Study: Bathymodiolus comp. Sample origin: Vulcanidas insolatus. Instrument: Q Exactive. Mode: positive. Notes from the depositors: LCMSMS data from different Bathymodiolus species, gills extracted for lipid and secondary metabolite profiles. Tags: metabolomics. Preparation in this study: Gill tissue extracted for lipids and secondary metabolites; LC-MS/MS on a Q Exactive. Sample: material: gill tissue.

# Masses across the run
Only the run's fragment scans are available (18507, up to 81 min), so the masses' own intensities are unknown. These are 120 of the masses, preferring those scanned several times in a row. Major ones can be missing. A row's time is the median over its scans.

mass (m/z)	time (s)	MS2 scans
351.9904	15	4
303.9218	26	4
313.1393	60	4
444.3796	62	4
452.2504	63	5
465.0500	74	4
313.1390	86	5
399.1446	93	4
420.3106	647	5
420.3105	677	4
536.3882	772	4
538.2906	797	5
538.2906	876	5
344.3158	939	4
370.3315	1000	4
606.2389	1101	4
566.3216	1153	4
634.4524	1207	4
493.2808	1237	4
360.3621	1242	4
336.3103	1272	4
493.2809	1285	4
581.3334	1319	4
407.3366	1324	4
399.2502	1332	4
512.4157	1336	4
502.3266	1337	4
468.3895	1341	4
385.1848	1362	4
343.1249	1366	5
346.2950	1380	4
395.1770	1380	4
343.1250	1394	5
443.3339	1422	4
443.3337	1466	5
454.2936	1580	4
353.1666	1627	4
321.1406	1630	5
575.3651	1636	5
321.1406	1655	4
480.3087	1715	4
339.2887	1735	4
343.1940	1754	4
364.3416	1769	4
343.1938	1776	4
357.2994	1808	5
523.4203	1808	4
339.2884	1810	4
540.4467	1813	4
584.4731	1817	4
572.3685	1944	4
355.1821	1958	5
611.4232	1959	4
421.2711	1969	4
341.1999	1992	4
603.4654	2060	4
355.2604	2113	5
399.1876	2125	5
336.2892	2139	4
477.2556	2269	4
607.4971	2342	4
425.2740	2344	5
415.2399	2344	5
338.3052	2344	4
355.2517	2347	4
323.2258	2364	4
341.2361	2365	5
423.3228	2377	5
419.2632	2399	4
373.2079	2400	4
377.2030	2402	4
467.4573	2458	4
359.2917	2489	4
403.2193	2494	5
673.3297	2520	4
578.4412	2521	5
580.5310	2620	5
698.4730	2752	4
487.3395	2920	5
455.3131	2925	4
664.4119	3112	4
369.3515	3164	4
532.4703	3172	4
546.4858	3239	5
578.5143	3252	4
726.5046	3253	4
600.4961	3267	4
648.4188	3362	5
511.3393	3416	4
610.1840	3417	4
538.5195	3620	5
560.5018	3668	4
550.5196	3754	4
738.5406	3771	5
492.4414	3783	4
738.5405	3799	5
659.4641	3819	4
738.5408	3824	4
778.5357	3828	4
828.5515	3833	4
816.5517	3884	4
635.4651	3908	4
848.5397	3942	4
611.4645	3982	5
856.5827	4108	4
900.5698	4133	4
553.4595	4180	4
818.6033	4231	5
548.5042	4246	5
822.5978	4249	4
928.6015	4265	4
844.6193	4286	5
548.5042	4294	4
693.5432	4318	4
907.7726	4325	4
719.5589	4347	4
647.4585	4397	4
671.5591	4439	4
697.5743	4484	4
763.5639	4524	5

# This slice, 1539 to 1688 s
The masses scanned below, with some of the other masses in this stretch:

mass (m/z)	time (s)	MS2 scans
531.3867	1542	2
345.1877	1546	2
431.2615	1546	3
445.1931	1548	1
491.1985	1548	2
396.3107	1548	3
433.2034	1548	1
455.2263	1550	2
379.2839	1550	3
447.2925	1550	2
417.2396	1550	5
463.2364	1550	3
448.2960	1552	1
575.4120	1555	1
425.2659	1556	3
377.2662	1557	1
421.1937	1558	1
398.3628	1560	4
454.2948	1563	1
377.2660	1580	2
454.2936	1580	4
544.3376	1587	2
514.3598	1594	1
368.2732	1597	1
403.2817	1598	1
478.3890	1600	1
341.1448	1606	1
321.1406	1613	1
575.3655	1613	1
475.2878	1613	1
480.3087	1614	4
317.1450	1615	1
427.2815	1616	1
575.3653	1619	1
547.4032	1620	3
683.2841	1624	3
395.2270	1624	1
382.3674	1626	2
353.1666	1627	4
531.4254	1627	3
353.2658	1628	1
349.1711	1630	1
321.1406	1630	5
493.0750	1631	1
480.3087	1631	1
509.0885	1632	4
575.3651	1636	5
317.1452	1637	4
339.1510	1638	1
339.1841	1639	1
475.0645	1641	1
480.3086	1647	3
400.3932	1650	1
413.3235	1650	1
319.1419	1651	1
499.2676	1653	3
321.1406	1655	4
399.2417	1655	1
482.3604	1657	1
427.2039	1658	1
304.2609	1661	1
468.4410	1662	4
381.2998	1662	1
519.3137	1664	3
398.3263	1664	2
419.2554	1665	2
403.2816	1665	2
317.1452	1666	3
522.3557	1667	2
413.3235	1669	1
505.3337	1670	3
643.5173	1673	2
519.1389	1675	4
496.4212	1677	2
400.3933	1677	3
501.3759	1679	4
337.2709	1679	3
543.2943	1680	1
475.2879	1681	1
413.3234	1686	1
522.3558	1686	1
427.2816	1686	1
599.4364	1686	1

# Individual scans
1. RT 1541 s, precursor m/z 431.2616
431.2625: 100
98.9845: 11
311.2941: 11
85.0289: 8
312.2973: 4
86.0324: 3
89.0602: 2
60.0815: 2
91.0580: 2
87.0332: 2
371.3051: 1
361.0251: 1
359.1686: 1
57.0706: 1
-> Tentative composition C20H40NaO8+. Another ion of the same compound would help confirm this.

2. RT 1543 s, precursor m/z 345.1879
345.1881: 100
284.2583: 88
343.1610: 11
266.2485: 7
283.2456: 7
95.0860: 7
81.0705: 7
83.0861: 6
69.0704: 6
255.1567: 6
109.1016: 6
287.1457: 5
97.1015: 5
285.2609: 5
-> Small ions: 109.1016 C8H13+, 97.1015 C7H13+, 95.0860 C7H11+, 83.0861 C6H11+, 81.0705 C6H9+, 69.0704 C5H9+. No confident formula. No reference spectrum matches.

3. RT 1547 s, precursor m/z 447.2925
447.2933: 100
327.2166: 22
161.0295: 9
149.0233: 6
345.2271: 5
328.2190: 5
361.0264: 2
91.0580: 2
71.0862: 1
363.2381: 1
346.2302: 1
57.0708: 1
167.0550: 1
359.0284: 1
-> [M+Na]+ of C21H44O8; best candidate, uncertain: PPG (7), CC(O)COC(C)COC(C)COC(C)COC(C)COC(C)COC(C)CO. Estimated probability 0.58. Class: Organooxygen compounds. Another ion of the same compound would help confirm this.
Annotated peaks: 57.0708 C4H9+; 71.0862 C5H11+; 167.0550 C5H11O6+; 327.2166 C18H31O5+; 345.2271 C18H33O6+; 363.2381 C18H35O7+; 447.2933 C21H44NaO8+ precursor

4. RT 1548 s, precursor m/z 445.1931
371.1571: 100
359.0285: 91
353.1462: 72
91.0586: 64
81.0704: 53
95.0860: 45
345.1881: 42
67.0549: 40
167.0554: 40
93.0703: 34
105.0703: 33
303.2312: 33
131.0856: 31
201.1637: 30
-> Small ions: 131.0856 C10H11+, 105.0703 C8H9+, 95.0860 C7H11+, 93.0703 C7H9+, 81.0704 C6H9+, 67.0549 C5H7+. No confident formula. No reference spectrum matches.

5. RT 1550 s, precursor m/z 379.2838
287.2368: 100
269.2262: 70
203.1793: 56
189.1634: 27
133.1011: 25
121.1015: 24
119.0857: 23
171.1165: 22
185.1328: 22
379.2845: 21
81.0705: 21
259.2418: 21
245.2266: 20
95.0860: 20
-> Ion formula C23H39O4+; adduct and structure open. Estimated probability 1.00. Class: Glycerolipids.
Annotated peaks: 81.0705 C6H9+; 95.0860 C7H11+; 119.0857 C9H11+; 121.1015 C9H13+; 133.1011 C10H13+; 171.1165 C13H15+; 185.1328 C14H17+; 189.1634 C14H21+ loss of C9H18O4; 203.1793 C15H23+ loss of C8H16O4; 245.2266 C18H29+ loss of C5H10O4; 379.2845 C23H39O4+ precursor

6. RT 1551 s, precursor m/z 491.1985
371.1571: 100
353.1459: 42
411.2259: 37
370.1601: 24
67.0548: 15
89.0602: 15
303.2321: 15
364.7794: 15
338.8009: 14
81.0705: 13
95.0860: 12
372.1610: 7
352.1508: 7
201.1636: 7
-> Small ions: 95.0860 C7H11+, 89.0602 C4H9O2+, 81.0705 C6H9+, 67.0548 C5H7+. Commonly read as 89.0602 (polyethylene glycol unit), though other structures fit. Ranked ion formulas (unconfirmed): C19H31N4O11+ 0.31. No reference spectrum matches.

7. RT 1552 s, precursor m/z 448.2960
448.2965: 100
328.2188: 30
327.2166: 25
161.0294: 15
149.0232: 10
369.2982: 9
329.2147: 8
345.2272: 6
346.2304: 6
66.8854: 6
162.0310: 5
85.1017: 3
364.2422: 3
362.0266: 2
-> Small ions: 85.1017 C6H13+. No confident formula. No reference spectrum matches.

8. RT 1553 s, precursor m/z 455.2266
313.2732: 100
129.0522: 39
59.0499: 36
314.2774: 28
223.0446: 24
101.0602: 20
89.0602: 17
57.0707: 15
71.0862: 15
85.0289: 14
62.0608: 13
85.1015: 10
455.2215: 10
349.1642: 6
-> Small ions: 101.0602 C5H9O2+, 89.0602 C4H9O2+, 85.1015 C6H13+, 85.0289 C4H5O2+, 71.0862 C5H11+, 59.0499 C3H7O+. Commonly read as 89.0602 (polyethylene glycol unit), though other structures fit. No confident formula. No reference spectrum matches.

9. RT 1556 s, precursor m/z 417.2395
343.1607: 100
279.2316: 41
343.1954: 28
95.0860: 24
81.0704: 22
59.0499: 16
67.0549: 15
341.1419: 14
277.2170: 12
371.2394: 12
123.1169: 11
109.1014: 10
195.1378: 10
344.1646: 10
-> Small ions: 123.1169 C9H15+, 109.1014 C8H13+, 95.0860 C7H11+, 81.0704 C6H9+, 67.0549 C5H7+. No confident formula. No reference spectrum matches.

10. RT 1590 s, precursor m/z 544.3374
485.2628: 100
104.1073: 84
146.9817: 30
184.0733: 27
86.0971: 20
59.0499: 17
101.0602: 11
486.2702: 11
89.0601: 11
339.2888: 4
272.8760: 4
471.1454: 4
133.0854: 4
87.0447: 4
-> Ion formula C26H52NNaO7P+; adduct and structure open. Estimated probability 1.00. Class: Glycerophospholipids.
Annotated peaks: 59.0499 C3H7O+; 86.0971 C5H12N+; 101.0602 C5H9O2+; 104.1073 C5H14NO+; 146.9817 C2H5NaO4P+; 339.2888 C19H40NaO3+

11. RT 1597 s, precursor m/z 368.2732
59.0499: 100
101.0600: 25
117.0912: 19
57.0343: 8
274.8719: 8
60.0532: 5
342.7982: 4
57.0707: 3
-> Small ions: 117.0912 C6H13O2+, 101.0600 C5H9O2+. No confident formula. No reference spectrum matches.

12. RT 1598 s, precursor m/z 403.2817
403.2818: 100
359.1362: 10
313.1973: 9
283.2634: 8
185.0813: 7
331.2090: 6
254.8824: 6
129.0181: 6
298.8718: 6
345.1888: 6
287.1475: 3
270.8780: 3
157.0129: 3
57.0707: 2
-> No confident formula. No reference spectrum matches.

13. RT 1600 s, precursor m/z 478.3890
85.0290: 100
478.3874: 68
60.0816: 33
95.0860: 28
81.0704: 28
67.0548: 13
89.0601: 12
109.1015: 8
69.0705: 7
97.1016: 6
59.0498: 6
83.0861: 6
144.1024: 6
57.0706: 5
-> Small ions: 144.1024 C7H14NO2+, 109.1015 C8H13+, 97.1016 C7H13+, 95.0860 C7H11+, 89.0601 C4H9O2+, 85.0290 C4H5O2+, 83.0861 C6H11+, 81.0704 C6H9+, 69.0705 C5H9+, 67.0548 C5H7+, 59.0498 C3H7O+, 57.0706 C4H9+. Commonly read as 85.0290 (the acylcarnitine marker), though other structures fit. No confident formula. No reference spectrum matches.

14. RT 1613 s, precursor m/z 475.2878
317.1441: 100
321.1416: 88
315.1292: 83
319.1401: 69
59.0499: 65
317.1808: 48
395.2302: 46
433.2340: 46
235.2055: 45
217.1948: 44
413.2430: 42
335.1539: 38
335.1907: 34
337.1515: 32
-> No confident formula. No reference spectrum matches.

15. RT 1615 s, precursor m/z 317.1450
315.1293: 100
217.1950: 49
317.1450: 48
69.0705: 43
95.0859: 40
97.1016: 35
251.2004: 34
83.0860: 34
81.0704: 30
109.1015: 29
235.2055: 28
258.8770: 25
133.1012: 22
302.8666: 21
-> Small ions: 109.1015 C8H13+, 97.1016 C7H13+, 95.0859 C7H11+, 83.0860 C6H11+, 81.0704 C6H9+, 69.0705 C5H9+. No confident formula. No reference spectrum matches.

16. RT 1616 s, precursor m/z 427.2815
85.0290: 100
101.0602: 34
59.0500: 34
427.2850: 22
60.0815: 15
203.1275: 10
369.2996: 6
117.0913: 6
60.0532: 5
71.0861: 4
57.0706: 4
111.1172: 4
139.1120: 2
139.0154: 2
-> Small ions: 117.0913 C6H13O2+, 101.0602 C5H9O2+, 85.0290 C4H5O2+. Commonly read as 85.0290 (the acylcarnitine marker), though other structures fit. No confident formula. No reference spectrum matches.

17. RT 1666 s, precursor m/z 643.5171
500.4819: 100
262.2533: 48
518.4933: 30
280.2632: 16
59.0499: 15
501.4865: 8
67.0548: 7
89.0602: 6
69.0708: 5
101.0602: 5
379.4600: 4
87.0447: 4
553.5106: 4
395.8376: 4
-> Ion formula C36H72N2O5P+; adduct and structure open.

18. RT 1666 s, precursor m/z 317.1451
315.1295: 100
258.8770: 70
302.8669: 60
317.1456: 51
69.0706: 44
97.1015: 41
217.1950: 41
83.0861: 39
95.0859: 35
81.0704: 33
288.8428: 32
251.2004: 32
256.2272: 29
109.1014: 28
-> Small ions: 109.1014 C8H13+, 97.1015 C7H13+, 95.0859 C7H11+, 83.0861 C6H11+, 81.0704 C6H9+, 69.0706 C5H9+. No confident formula. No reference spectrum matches.

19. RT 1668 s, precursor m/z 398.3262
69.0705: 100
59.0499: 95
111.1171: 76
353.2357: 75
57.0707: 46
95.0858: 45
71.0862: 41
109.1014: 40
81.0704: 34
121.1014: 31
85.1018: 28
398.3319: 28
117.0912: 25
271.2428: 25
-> A weak lead: MG 20:3, C23H40O4, [M+NH4]+. Estimated probability 0.66.
Annotated peaks: 57.0707 C4H9+; 59.0499 C3H7O+; 69.0705 C5H9+; 71.0862 C5H11+; 81.0704 C6H9+; 85.1018 C6H13+; 95.0858 C7H11+; 109.1014 C8H13+; 111.1171 C8H15+; 117.0912 C6H13O2+; 121.1014 C9H13+; 271.2428 C20H31+; 398.3319 C23H44NO4+ precursor

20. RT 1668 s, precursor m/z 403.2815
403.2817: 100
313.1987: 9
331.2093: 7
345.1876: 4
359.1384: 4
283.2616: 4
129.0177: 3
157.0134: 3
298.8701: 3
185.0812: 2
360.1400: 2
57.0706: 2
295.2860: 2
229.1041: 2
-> Ion formula C23H40NaO4+; adduct and structure open. Another ion of the same compound would help confirm this.

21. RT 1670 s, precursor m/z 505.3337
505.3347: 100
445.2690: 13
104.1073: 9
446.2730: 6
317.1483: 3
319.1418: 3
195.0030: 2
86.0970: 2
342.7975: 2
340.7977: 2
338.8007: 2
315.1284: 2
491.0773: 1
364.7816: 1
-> Small ions: 104.1073 C5H14NO+, 86.0970 C5H12N+. Commonly read as 104.1073 (choline), 86.0970 (leucine or isoleucine immonium), though other structures fit. No confident formula. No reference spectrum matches.

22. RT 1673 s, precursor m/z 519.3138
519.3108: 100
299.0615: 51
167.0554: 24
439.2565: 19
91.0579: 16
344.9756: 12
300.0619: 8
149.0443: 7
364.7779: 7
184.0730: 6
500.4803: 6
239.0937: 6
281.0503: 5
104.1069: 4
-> Reads as siloxane background ion. A better scan would help confirm this. Estimated probability 0.93.

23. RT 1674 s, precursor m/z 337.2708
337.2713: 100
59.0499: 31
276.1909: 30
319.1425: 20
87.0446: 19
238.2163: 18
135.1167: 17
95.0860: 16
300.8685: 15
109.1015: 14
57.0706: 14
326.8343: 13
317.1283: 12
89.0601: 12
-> Small ions: 135.1167 C10H15+, 109.1015 C8H13+, 95.0860 C7H11+, 89.0601 C4H9O2+, 87.0446 C4H7O2+, 59.0499 C3H7O+. Commonly read as 89.0601 (polyethylene glycol unit), though other structures fit. No confident formula. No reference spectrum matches.

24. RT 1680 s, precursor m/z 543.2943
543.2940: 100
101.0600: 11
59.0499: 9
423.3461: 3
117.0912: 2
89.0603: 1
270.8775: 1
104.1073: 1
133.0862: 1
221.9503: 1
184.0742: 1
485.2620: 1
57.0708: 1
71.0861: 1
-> Small ions: 133.0862 C6H13O3+, 117.0912 C6H13O2+, 104.1073 C5H14NO+, 101.0600 C5H9O2+, 89.0603 C4H9O2+, 71.0861 C5H11+. No confident formula. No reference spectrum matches.

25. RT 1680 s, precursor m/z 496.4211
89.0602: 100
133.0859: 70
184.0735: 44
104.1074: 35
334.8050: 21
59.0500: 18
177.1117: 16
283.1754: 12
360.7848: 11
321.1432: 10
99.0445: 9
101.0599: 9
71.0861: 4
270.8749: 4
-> Small ions: 133.0859 C6H13O3+, 104.1074 C5H14NO+, 101.0599 C5H9O2+, 99.0445 C5H7O2+, 89.0602 C4H9O2+. Commonly read as 133.0859 (polyethylene glycol unit), 104.1074 (choline), 89.0602 (polyethylene glycol unit), though other structures fit. No confident formula. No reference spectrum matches.

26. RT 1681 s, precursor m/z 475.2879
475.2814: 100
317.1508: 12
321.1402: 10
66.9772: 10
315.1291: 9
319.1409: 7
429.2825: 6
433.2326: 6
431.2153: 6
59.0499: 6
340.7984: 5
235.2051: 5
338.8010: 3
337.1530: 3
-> No confident formula. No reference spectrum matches.

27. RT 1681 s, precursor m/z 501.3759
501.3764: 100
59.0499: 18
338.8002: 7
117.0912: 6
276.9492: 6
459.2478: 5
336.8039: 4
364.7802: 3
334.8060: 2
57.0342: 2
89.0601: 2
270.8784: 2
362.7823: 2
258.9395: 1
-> Tentative composition C26H54NaO7+. Another ion of the same compound would help confirm this.

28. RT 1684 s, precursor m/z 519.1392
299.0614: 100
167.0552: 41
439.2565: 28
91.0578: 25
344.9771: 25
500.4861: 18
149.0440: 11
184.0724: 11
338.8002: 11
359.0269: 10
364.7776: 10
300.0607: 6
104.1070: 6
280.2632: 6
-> Reads as siloxane background ion. Estimated probability 0.95.

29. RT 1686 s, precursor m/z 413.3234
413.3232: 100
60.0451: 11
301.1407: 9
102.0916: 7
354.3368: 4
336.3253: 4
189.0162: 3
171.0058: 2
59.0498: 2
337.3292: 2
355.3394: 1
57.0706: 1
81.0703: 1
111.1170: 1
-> Tentative composition C22H46NaO5+. Another ion of the same compound would help confirm this.

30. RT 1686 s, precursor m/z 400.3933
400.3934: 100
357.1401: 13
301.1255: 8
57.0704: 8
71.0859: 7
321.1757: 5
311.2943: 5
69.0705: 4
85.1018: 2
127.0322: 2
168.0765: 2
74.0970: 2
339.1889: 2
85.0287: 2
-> Small ions: 85.1018 C6H13+, 85.0287 C4H5O2+, 74.0970 C4H12N+, 71.0859 C5H11+, 69.0705 C5H9+, 57.0704 C4H9+. No confident formula. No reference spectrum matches.

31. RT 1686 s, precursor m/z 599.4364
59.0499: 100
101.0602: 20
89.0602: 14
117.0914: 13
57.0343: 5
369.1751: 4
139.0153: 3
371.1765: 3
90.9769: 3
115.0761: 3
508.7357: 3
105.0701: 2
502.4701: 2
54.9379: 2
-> [M+H]+ of C30H62O11; a weak lead is CC(O)COC(C)COC(C)COC(C)COC(C)COCC(C)OCC(C)OCC(C)OCC(C)OCC(C)O or something close to it. Estimated probability 0.52. Class: Organooxygen compounds.
Annotated peaks: 57.0343 C3H5O+; 59.0499 C3H7O+; 89.0602 C4H9O2+; 101.0602 C5H9O2+; 117.0914 C6H13O2+

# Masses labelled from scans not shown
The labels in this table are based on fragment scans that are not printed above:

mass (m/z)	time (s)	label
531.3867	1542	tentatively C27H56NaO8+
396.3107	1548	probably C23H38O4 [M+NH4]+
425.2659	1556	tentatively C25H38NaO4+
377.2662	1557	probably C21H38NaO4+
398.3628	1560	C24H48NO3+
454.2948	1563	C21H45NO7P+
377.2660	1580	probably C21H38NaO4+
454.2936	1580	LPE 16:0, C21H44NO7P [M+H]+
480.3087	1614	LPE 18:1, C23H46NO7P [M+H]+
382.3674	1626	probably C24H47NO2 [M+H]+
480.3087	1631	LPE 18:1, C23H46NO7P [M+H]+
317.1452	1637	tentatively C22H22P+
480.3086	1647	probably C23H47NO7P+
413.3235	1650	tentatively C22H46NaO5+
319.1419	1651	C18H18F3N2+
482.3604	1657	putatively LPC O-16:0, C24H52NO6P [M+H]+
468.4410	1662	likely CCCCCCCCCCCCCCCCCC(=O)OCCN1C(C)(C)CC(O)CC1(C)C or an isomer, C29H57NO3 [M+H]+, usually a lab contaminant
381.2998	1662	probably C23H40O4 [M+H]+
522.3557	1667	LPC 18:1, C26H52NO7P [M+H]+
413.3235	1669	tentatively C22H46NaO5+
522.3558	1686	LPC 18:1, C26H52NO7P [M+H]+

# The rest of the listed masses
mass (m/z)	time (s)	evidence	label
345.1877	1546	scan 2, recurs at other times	unknown (perhaps background, or a peak's tail)
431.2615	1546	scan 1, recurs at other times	tentatively C20H40NaO8+ (perhaps background, or a peak's tail)
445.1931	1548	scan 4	unknown
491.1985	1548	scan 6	unknown
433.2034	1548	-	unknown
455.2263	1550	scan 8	unknown
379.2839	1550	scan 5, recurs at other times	C23H39O4+ (perhaps background, or a peak's tail)
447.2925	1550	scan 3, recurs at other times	tentatively PPG (7), C21H44O8 [M+Na]+, usually a lab contaminant (perhaps background, or a peak's tail)
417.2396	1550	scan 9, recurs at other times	unknown (perhaps background, or a peak's tail)
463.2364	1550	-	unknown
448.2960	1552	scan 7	unknown
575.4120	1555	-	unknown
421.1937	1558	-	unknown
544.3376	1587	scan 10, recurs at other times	C26H52NNaO7P+ (perhaps background, or a peak's tail)
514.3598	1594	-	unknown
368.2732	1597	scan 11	unknown
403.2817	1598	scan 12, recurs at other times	unknown (perhaps background, or a peak's tail)
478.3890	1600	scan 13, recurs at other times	unknown (perhaps background, or a peak's tail)
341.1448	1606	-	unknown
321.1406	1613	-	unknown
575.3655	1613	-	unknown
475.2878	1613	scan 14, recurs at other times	unknown (perhaps background, or a peak's tail)
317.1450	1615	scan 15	unknown
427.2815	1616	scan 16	unknown
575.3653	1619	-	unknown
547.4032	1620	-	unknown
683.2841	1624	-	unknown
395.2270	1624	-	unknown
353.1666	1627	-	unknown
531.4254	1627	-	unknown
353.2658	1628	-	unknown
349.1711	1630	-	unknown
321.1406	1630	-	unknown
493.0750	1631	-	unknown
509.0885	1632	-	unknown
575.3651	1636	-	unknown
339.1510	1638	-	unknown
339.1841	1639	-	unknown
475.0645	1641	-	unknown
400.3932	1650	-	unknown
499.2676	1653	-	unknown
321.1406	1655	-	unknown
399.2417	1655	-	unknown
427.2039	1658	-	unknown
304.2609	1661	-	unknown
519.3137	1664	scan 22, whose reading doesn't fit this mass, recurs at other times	unknown (perhaps background, or a peak's tail)
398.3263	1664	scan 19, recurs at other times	tentatively MG 20:3, C23H40O4 [M+NH4]+ (perhaps background, or a peak's tail)
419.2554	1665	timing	probably [M+K]+ of the molecule that gives 381.2998 (C23H40O4)
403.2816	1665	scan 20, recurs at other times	probably C23H40NaO4+ (perhaps background, or a peak's tail)
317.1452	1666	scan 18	unknown
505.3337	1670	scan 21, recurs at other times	unknown (perhaps background, or a peak's tail)
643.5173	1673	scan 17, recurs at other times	probably C36H72N2O5P+ (perhaps background, or a peak's tail)
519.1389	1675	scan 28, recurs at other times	probably a siloxane background ion (perhaps background, or a peak's tail)
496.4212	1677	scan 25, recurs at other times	unknown (perhaps background, or a peak's tail)
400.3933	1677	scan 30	unknown
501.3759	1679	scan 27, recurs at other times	tentatively C26H54NaO7+ (perhaps background, or a peak's tail)
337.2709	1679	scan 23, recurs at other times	unknown (perhaps background, or a peak's tail)
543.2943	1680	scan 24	unknown
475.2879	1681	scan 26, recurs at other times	unknown (perhaps background, or a peak's tail)
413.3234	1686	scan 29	tentatively C22H46NaO5+
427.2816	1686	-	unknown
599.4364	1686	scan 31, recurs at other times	tentatively CC(O)COC(C)COC(C)COC(C)COC(C)COCC(C)OCC(C)OCC(C)OCC(C)OCC(C)O or an isomer, C30H62O11 [M+H]+, usually a lab contaminant (perhaps background, or a peak's tail)

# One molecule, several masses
- At 1662 s, 2 masses probably come from one molecule, C23H40O4: 381.2998 [M+H]+ and 419.2554 [M+K]+.